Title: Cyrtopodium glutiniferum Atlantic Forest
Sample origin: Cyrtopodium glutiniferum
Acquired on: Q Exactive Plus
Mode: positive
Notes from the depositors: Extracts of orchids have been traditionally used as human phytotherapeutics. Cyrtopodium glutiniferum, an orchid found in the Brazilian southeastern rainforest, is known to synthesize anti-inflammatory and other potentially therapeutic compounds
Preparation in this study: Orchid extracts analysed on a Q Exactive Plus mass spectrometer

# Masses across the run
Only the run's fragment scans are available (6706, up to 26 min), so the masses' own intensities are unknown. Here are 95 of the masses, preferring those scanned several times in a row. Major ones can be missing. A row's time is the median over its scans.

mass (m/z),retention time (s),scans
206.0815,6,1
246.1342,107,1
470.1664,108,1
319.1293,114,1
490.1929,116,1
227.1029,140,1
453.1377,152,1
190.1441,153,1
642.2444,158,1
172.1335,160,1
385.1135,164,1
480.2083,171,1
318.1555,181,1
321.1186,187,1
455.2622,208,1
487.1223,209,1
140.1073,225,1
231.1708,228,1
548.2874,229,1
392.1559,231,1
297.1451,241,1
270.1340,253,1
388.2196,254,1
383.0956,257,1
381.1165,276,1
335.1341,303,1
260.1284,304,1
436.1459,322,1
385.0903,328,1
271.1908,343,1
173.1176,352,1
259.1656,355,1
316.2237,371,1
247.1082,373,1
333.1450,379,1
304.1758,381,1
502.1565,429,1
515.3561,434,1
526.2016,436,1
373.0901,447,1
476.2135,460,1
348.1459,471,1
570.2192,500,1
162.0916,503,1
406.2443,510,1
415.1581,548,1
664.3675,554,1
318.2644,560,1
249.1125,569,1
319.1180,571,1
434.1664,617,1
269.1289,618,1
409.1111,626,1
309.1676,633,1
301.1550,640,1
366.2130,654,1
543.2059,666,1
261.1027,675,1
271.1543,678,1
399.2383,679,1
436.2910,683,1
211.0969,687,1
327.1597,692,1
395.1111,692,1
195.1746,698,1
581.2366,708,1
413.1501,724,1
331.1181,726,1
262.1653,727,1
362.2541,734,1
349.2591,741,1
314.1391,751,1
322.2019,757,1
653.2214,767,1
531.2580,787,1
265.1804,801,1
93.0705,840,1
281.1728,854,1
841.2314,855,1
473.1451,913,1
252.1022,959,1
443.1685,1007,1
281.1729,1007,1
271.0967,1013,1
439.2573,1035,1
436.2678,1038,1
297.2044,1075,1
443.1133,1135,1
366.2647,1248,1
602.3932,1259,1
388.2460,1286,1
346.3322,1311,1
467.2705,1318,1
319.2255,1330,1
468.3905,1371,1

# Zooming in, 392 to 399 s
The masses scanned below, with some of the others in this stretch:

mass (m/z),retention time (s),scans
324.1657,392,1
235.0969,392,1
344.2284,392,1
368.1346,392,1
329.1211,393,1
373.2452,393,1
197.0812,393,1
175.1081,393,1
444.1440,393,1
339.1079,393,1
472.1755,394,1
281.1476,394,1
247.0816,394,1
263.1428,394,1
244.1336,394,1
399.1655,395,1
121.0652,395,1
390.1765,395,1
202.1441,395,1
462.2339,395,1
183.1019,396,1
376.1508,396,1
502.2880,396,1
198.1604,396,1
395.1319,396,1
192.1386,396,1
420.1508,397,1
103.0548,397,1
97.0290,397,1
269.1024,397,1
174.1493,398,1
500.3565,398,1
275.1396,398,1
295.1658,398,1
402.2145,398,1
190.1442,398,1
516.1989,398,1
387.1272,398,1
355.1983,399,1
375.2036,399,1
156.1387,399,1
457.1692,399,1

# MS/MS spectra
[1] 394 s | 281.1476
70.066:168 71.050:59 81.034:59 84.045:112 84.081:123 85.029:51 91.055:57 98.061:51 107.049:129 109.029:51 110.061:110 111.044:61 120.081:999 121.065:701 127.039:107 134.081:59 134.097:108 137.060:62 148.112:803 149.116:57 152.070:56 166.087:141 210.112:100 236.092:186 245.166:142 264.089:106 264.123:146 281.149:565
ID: Ranked ion formulas (unconfirmed): C12H22N2NaO4+ 0.20. Small ions: 111.044 C6H7O2+, 110.061 C6H8NO+, 98.061 C5H8NO+, 85.029 C4H5O2+, 84.081 C5H10N+, 84.045 C4H6NO+, 81.034 C5H5O+, 71.050 C4H7O+, 70.066 C4H8N+. Commonly read as 70.066 (proline immonium), though other structures fit.

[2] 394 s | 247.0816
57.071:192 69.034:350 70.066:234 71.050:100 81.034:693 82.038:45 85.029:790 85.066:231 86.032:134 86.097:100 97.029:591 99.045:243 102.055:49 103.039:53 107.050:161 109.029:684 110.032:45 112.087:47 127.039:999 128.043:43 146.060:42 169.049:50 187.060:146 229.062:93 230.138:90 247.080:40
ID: Formula C10H14O7 ([M+H]+), rings plus double bonds: 4. No structure assigned.
Peak formulas, by exact mass: 247.080 C10H15O7+ precursor | 187.060 C8H11O5+ | 169.049 C8H9O4+ | 127.039 C6H7O3+ | 109.029 C6H5O2+ | 107.050 C7H7O+ | 103.039 C4H7O3+ | 99.045 C5H7O2+ | 97.029 C5H5O2+ | 85.066 C5H9O+ | 85.029 C4H5O2+ | 81.034 C5H5O+ | 71.050 C4H7O+ | 69.034 C4H5O+ | 57.071 C4H9+

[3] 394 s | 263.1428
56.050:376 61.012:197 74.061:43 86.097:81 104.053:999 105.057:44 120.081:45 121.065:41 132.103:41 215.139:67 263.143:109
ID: Ion C11H23N2O3S+, likely [M+H]+ of C11H22N2O3S; structure open. Class: Carboxylic acids and derivatives.
Peak formulas, by exact mass: 263.143 C11H23N2O3S+ precursor | 215.139 C10H19N2O3+ | 132.103 C6H14NO2+ | 121.065 C8H9O+ | 120.081 C8H10N+ | 104.053 C4H10NS+ | 86.097 C5H12N+ | 74.061 C3H8NO+ | 61.012 C2H5S+ | 56.050 C3H6N+

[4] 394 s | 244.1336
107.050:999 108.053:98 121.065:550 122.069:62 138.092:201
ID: Ion C15H18NO2+, likely [M+H]+ of C15H17NO2; structure open.
Peak formulas, by exact mass: 138.092 C8H12NO+ | 121.065 C8H9O+ | 107.050 C7H7O+
Chance of each structure for C15H17NO2 [M+H]+: 4-[2-[(4-hydroxyphenyl)methylamino]ethyl]phenol, Oc1ccc(CCNCc2ccc(O)cc2)cc1: 22% | not listed: 78%

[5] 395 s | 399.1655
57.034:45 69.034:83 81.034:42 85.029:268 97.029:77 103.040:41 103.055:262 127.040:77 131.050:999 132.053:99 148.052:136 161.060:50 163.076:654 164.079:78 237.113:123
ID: Tentatively COc1cc(C=CCO)ccc1OC(CO)COC1OC(CO)C(O)C(O)C1O or a related isomer (C19H28O10, [M+H-H2O]+).
Peak formulas, by exact mass: 237.113 C13H17O4+ | 163.076 C10H11O2+ | 161.060 C10H9O2+ | 148.052 C9H8O2+• | 131.050 C9H7O+ | 127.040 C6H7O3+ | 103.055 C8H7+ | 103.040 C4H7O3+ | 97.029 C5H5O2+ | 85.029 C4H5O2+ | 81.034 C5H5O+ | 69.034 C4H5O+ | 57.034 C3H5O+
Chance of each structure for C19H28O10 [M+H-H2O]+: COc1cc(C=CCO)ccc1OC(CO)COC1OC(CO)C(O)C(O)C1O: 8% | COc1cc(C=CCOC(CO)COC2OC(CO)C(O)C(O)C2O)ccc1O: 4% | not listed: 88%

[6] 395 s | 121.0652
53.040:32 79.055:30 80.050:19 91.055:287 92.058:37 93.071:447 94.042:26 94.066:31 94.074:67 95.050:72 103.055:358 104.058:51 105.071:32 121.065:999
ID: Composition C8H9O+; not identified further.
Peak formulas, by exact mass: 121.065 C8H9O+ precursor | 103.055 C8H7+ | 95.050 C6H7O+ | 93.071 C7H9+ | 91.055 C7H7+ | 79.055 C6H7+ | 53.040 C4H5+

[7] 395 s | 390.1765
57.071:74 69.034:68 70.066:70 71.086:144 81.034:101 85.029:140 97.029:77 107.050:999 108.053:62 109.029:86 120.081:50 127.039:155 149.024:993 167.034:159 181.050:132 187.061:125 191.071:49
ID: Ion C17H28NO9+, likely [M+NH4]+ of C17H24O9; structure open.
Peak formulas, by exact mass: 191.071 C11H11O3+ | 187.061 C8H11O5+ | 181.050 C9H9O4+ | 167.034 C8H7O4+ | 149.024 C8H5O3+ | 127.039 C6H7O3+ | 109.029 C6H5O2+ | 107.050 C7H7O+ | 97.029 C5H5O2+ | 85.029 C4H5O2+ | 81.034 C5H5O+ | 71.086 C5H11+ | 69.034 C4H5O+ | 57.071 C4H9+

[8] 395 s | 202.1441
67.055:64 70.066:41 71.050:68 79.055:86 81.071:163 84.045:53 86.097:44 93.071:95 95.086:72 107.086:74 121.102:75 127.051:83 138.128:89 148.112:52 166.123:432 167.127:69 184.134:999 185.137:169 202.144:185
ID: Ion C10H20NO3+, likely [M+H]+ of C10H19NO3; structure open.
Peak formulas, by exact mass: 202.144 C10H20NO3+ precursor | 184.134 C10H18NO2+ | 166.123 C10H16NO+ | 148.112 C10H14N+ | 138.128 C9H16N+ | 121.102 C9H13+ | 107.086 C8H11+ | 95.086 C7H11+ | 93.071 C7H9+ | 86.097 C5H12N+ | 84.045 C4H6NO+ | 81.071 C6H9+ | 79.055 C6H7+ | 71.050 C4H7O+ | 70.066 C4H8N+ | 67.055 C5H7+
Chance of each structure for C10H19NO3 [M+H]+: 10-amino-9-oxodecanoic acid, NCC(=O)CCCCCCCC(=O)O: 10% | not listed: 90%

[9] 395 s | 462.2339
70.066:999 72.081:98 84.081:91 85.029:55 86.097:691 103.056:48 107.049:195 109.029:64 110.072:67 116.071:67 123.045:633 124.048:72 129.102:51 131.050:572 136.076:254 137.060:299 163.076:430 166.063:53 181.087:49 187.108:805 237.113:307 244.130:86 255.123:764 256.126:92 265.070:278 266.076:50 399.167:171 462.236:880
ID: Small ions: 136.076 C8H10NO+, 131.050 C9H7O+, 123.045 C7H7O2+, 116.071 C5H10NO2+, 110.072 C5H8N3+, 109.029 C6H5O2+, 107.049 C7H7O+, 86.097 C5H12N+, 85.029 C4H5O2+, 84.081 C5H10N+, 72.081 C4H10N+, 70.066 C4H8N+. Commonly read as 136.076 (tyrosine immonium), 86.097 (leucine or isoleucine immonium), 70.066 (proline immonium), though other structures fit.

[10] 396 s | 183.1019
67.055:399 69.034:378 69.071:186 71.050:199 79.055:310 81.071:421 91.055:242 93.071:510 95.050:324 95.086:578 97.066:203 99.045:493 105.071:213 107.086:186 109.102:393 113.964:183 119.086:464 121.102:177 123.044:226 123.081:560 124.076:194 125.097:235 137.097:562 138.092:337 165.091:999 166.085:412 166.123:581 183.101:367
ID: Neutral losses: H2O to 165.091, CH2O2 to 137.097, C2H4O2 to 123.081, CH2O2 + H2O to 119.086. Small ions: 138.092 C8H12NO+, 137.097 C9H13O+, 125.097 C8H13O+, 124.076 C7H10NO+, 123.081 C8H11O+, 123.044 C7H7O2+, 121.102 C9H13+, 119.086 C9H11+, 109.102 C8H13+, 107.086 C8H11+, 105.071 C8H9+, 99.045 C5H7O2+, 97.066 C6H9O+, 95.086 C7H11+, 95.050 C6H7O+, 93.071 C7H9+, 91.055 C7H7+, 81.071 C6H9+, 79.055 C6H7+, 71.050 C4H7O+, 69.071 C5H9+. Commonly read as 91.055 (benzyl or tropylium), though other structures fit.

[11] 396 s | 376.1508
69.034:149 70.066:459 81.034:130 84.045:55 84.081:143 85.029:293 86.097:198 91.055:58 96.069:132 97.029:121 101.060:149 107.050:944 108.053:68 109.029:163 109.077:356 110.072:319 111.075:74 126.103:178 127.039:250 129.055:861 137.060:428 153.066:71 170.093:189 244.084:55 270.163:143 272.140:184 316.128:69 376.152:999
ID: Ion C18H22N3O6+, likely [M+H]+ of C18H21N3O6; structure open. Class: Carboxylic acids and derivatives. A better scan would help confirm this.
Peak formulas, by exact mass: 376.152 C18H22N3O6+ precursor | 272.140 C15H18N3O2+ | 170.093 C7H12N3O2+ | 153.066 C7H9N2O2+ | 137.060 C8H9O2+ | 129.055 C6H9O3+ | 127.039 C6H7O3+ | 126.103 C6H12N3+ | 110.072 C5H8N3+ | 109.077 C6H9N2+ | 109.029 C6H5O2+ | 107.050 C7H7O+ | 101.060 C5H9O2+ | 97.029 C5H5O2+ | 91.055 C7H7+ | 86.097 C5H12N+ | 85.029 C4H5O2+ | 84.081 C5H10N+ | 84.045 C4H6NO+ | 81.034 C5H5O+ | 70.066 C4H8N+ | 69.034 C4H5O+

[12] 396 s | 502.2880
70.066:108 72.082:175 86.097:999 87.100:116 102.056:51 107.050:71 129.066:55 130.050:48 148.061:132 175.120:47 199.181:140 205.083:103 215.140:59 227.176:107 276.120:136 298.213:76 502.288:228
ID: Ion C22H40N5O8+, likely [M+H]+ of C22H39N5O8; structure open.
Peak formulas, by exact mass: 502.288 C22H40N5O8+ precursor | 298.213 C15H28N3O3+ | 276.120 C10H18N3O6+ | 227.176 C12H23N2O2+ | 215.140 C10H19N2O3+ | 205.083 C7H13N2O5+ | 199.181 C11H23N2O+ | 175.120 C6H15N4O2+ | 148.061 C5H10NO4+ | 130.050 C5H8NO3+ | 129.066 C5H9N2O2+ | 107.050 C7H7O+ | 102.056 C4H8NO2+ | 86.097 C5H12N+ | 72.082 C4H10N+ | 70.066 C4H8N+

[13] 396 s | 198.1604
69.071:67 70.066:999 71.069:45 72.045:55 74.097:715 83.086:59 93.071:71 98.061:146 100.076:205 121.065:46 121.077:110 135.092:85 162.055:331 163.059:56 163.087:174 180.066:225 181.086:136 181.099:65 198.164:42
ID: Composition C10H20N3O+; not identified further. Another ion of the same compound would help confirm this.
Peak formulas, by exact mass: 135.092 C8H11N2+ | 121.077 C7H9N2+ | 100.076 C5H10NO+ | 98.061 C5H8NO+ | 93.071 C7H9+ | 83.086 C6H11+ | 74.097 C4H12N+ | 72.045 C3H6NO+ | 70.066 C4H8N+ | 69.071 C5H9+

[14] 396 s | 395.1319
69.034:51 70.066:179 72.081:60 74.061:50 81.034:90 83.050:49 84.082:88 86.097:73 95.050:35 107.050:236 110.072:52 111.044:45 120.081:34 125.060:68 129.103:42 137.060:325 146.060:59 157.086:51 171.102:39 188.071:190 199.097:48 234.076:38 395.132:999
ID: Elutes with scan 7, and together they fit one molecule, C17H24O9, as [M+NH4]+ there and [M+Na]+ here. From this scan alone: Ranked ion formulas (unconfirmed): C15H19N6O7+ 0.19. Small ions: 171.102 C9H15O3+, 129.103 C6H13N2O+, 120.081 C8H10N+, 111.044 C6H7O2+, 110.072 C5H8N3+, 107.050 C7H7O+, 95.050 C6H7O+, 86.097 C5H12N+, 84.082 C5H10N+, 83.050 C5H7O+, 81.034 C5H5O+, 74.061 C3H8NO+, 72.081 C4H10N+, 70.066 C4H8N+, 69.034 C4H5O+. Commonly read as 110.072 (histidine immonium), 86.097 (leucine or isoleucine immonium), 84.082 (lysine or pipecolate immonium), though other structures fit.

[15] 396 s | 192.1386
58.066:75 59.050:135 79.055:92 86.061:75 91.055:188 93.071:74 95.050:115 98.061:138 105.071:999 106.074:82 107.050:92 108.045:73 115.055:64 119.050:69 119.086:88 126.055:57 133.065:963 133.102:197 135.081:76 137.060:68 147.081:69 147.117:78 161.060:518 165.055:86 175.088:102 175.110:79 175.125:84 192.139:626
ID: Composition C12H18NO+; not identified further.
Peak formulas, by exact mass: 192.139 C12H18NO+ precursor | 147.117 C11H15+ | 147.081 C10H11O+ | 135.081 C9H11O+ | 133.102 C10H13+ | 133.065 C9H9O+ | 119.086 C9H11+ | 119.050 C8H7O+ | 115.055 C9H7+ | 108.045 C6H6NO+ | 107.050 C7H7O+ | 105.071 C8H9+ | 98.061 C5H8NO+ | 95.050 C6H7O+ | 93.071 C7H9+ | 91.055 C7H7+ | 86.061 C4H8NO+ | 79.055 C6H7+ | 59.050 C3H7O+ | 58.066 C3H8N+

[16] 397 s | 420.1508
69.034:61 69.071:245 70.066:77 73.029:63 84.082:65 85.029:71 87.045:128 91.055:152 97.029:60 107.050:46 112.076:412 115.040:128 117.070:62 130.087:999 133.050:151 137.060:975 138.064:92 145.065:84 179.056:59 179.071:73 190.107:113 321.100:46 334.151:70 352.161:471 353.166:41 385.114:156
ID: Composition C17H26NO11+; not identified further.
Peak formulas, by exact mass: 385.114 C17H21O10+ | 334.151 C14H24NO8+ | 179.071 C10H11O3+ | 179.056 C6H11O6+ | 145.065 C10H9O+ | 137.060 C8H9O2+ | 133.050 C5H9O4+ | 117.070 C9H9+ | 115.040 C5H7O3+ | 107.050 C7H7O+ | 97.029 C5H5O2+ | 91.055 C7H7+ | 87.045 C4H7O2+ | 85.029 C4H5O2+ | 73.029 C3H5O2+ | 69.071 C5H9+ | 69.034 C4H5O+

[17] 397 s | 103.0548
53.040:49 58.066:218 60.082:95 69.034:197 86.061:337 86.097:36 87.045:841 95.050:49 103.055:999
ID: Composition C8H7+; not identified further. Possibly formed in the source. Some main peaks are unassigned, so the spectrum may be mixed.

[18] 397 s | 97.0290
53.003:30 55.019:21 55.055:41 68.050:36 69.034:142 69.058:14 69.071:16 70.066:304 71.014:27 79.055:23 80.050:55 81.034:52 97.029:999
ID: Neutral losses: CO to 69.034. Small ions: 81.034 C5H5O+, 71.014 C3H3O2+.

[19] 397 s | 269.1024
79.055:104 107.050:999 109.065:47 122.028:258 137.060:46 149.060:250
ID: Ion C13H17O6+, likely [M+H]+ of C13H16O6; structure open.
Peak formulas, by exact mass: 149.060 C9H9O2+ | 137.060 C8H9O2+ | 109.065 C7H9O+ | 107.050 C7H7O+ | 79.055 C6H7+

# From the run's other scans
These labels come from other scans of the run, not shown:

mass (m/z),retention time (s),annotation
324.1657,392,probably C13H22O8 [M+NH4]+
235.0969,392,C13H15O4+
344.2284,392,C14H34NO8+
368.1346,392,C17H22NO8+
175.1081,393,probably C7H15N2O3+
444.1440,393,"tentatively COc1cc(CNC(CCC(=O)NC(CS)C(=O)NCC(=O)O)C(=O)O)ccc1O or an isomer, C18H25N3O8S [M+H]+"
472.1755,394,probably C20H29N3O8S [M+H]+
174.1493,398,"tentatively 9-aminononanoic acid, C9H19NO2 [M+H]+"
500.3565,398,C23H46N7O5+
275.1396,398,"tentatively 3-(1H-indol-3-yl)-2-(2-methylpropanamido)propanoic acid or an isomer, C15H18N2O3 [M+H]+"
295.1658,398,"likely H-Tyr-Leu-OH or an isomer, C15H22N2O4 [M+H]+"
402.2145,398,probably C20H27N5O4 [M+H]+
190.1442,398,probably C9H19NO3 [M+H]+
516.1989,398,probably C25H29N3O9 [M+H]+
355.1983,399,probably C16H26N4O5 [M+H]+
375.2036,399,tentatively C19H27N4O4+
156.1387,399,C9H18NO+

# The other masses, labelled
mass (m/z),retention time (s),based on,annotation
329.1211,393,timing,probably [M+Na]+ of the molecule that gives 324.1657 (C13H22O8)
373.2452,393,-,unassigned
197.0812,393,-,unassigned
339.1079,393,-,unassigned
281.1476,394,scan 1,unassigned
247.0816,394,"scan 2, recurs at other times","probably C10H14O7 [M+H]+ (perhaps background, or a peak's tail)"
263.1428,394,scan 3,probably C11H22N2O3S [M+H]+
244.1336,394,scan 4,probably C15H17NO2 [M+H]+
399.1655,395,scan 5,"tentatively COc1cc(C=CCO)ccc1OC(CO)COC1OC(CO)C(O)C(O)C1O or an isomer, C19H28O10 [M+H-H2O]+"
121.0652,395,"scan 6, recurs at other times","C8H9O+ (perhaps background, or a peak's tail)"
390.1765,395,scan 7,probably C17H24O9 [M+NH4]+
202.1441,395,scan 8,probably C10H19NO3 [M+H]+
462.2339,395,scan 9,unassigned
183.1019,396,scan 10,unassigned
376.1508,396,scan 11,probably C18H21N3O6 [M+H]+
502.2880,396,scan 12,probably C22H39N5O8 [M+H]+
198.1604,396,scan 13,probably C10H20N3O+
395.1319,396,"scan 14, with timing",probably [M+Na]+ of the molecule that gives 390.1765 (C17H24O9)
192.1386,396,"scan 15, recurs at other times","C12H18NO+ (perhaps background, or a peak's tail)"
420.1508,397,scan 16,C17H26NO11+
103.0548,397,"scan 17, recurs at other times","probably C8H7+ (the spectrum may be mixed) (perhaps background, or a peak's tail)"
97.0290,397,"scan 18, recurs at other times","unassigned (perhaps background, or a peak's tail)"
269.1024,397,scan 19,probably C13H16O6 [M+H]+
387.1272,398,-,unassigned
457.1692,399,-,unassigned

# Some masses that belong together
- At 392 s, 2 masses probably come from one molecule, C13H22O8: 324.1657 [M+NH4]+ and 329.1211 [M+Na]+.
- At 395 s, 2 masses probably come from one molecule, C17H24O9: 390.1765 [M+NH4]+ and 395.1319 [M+Na]+.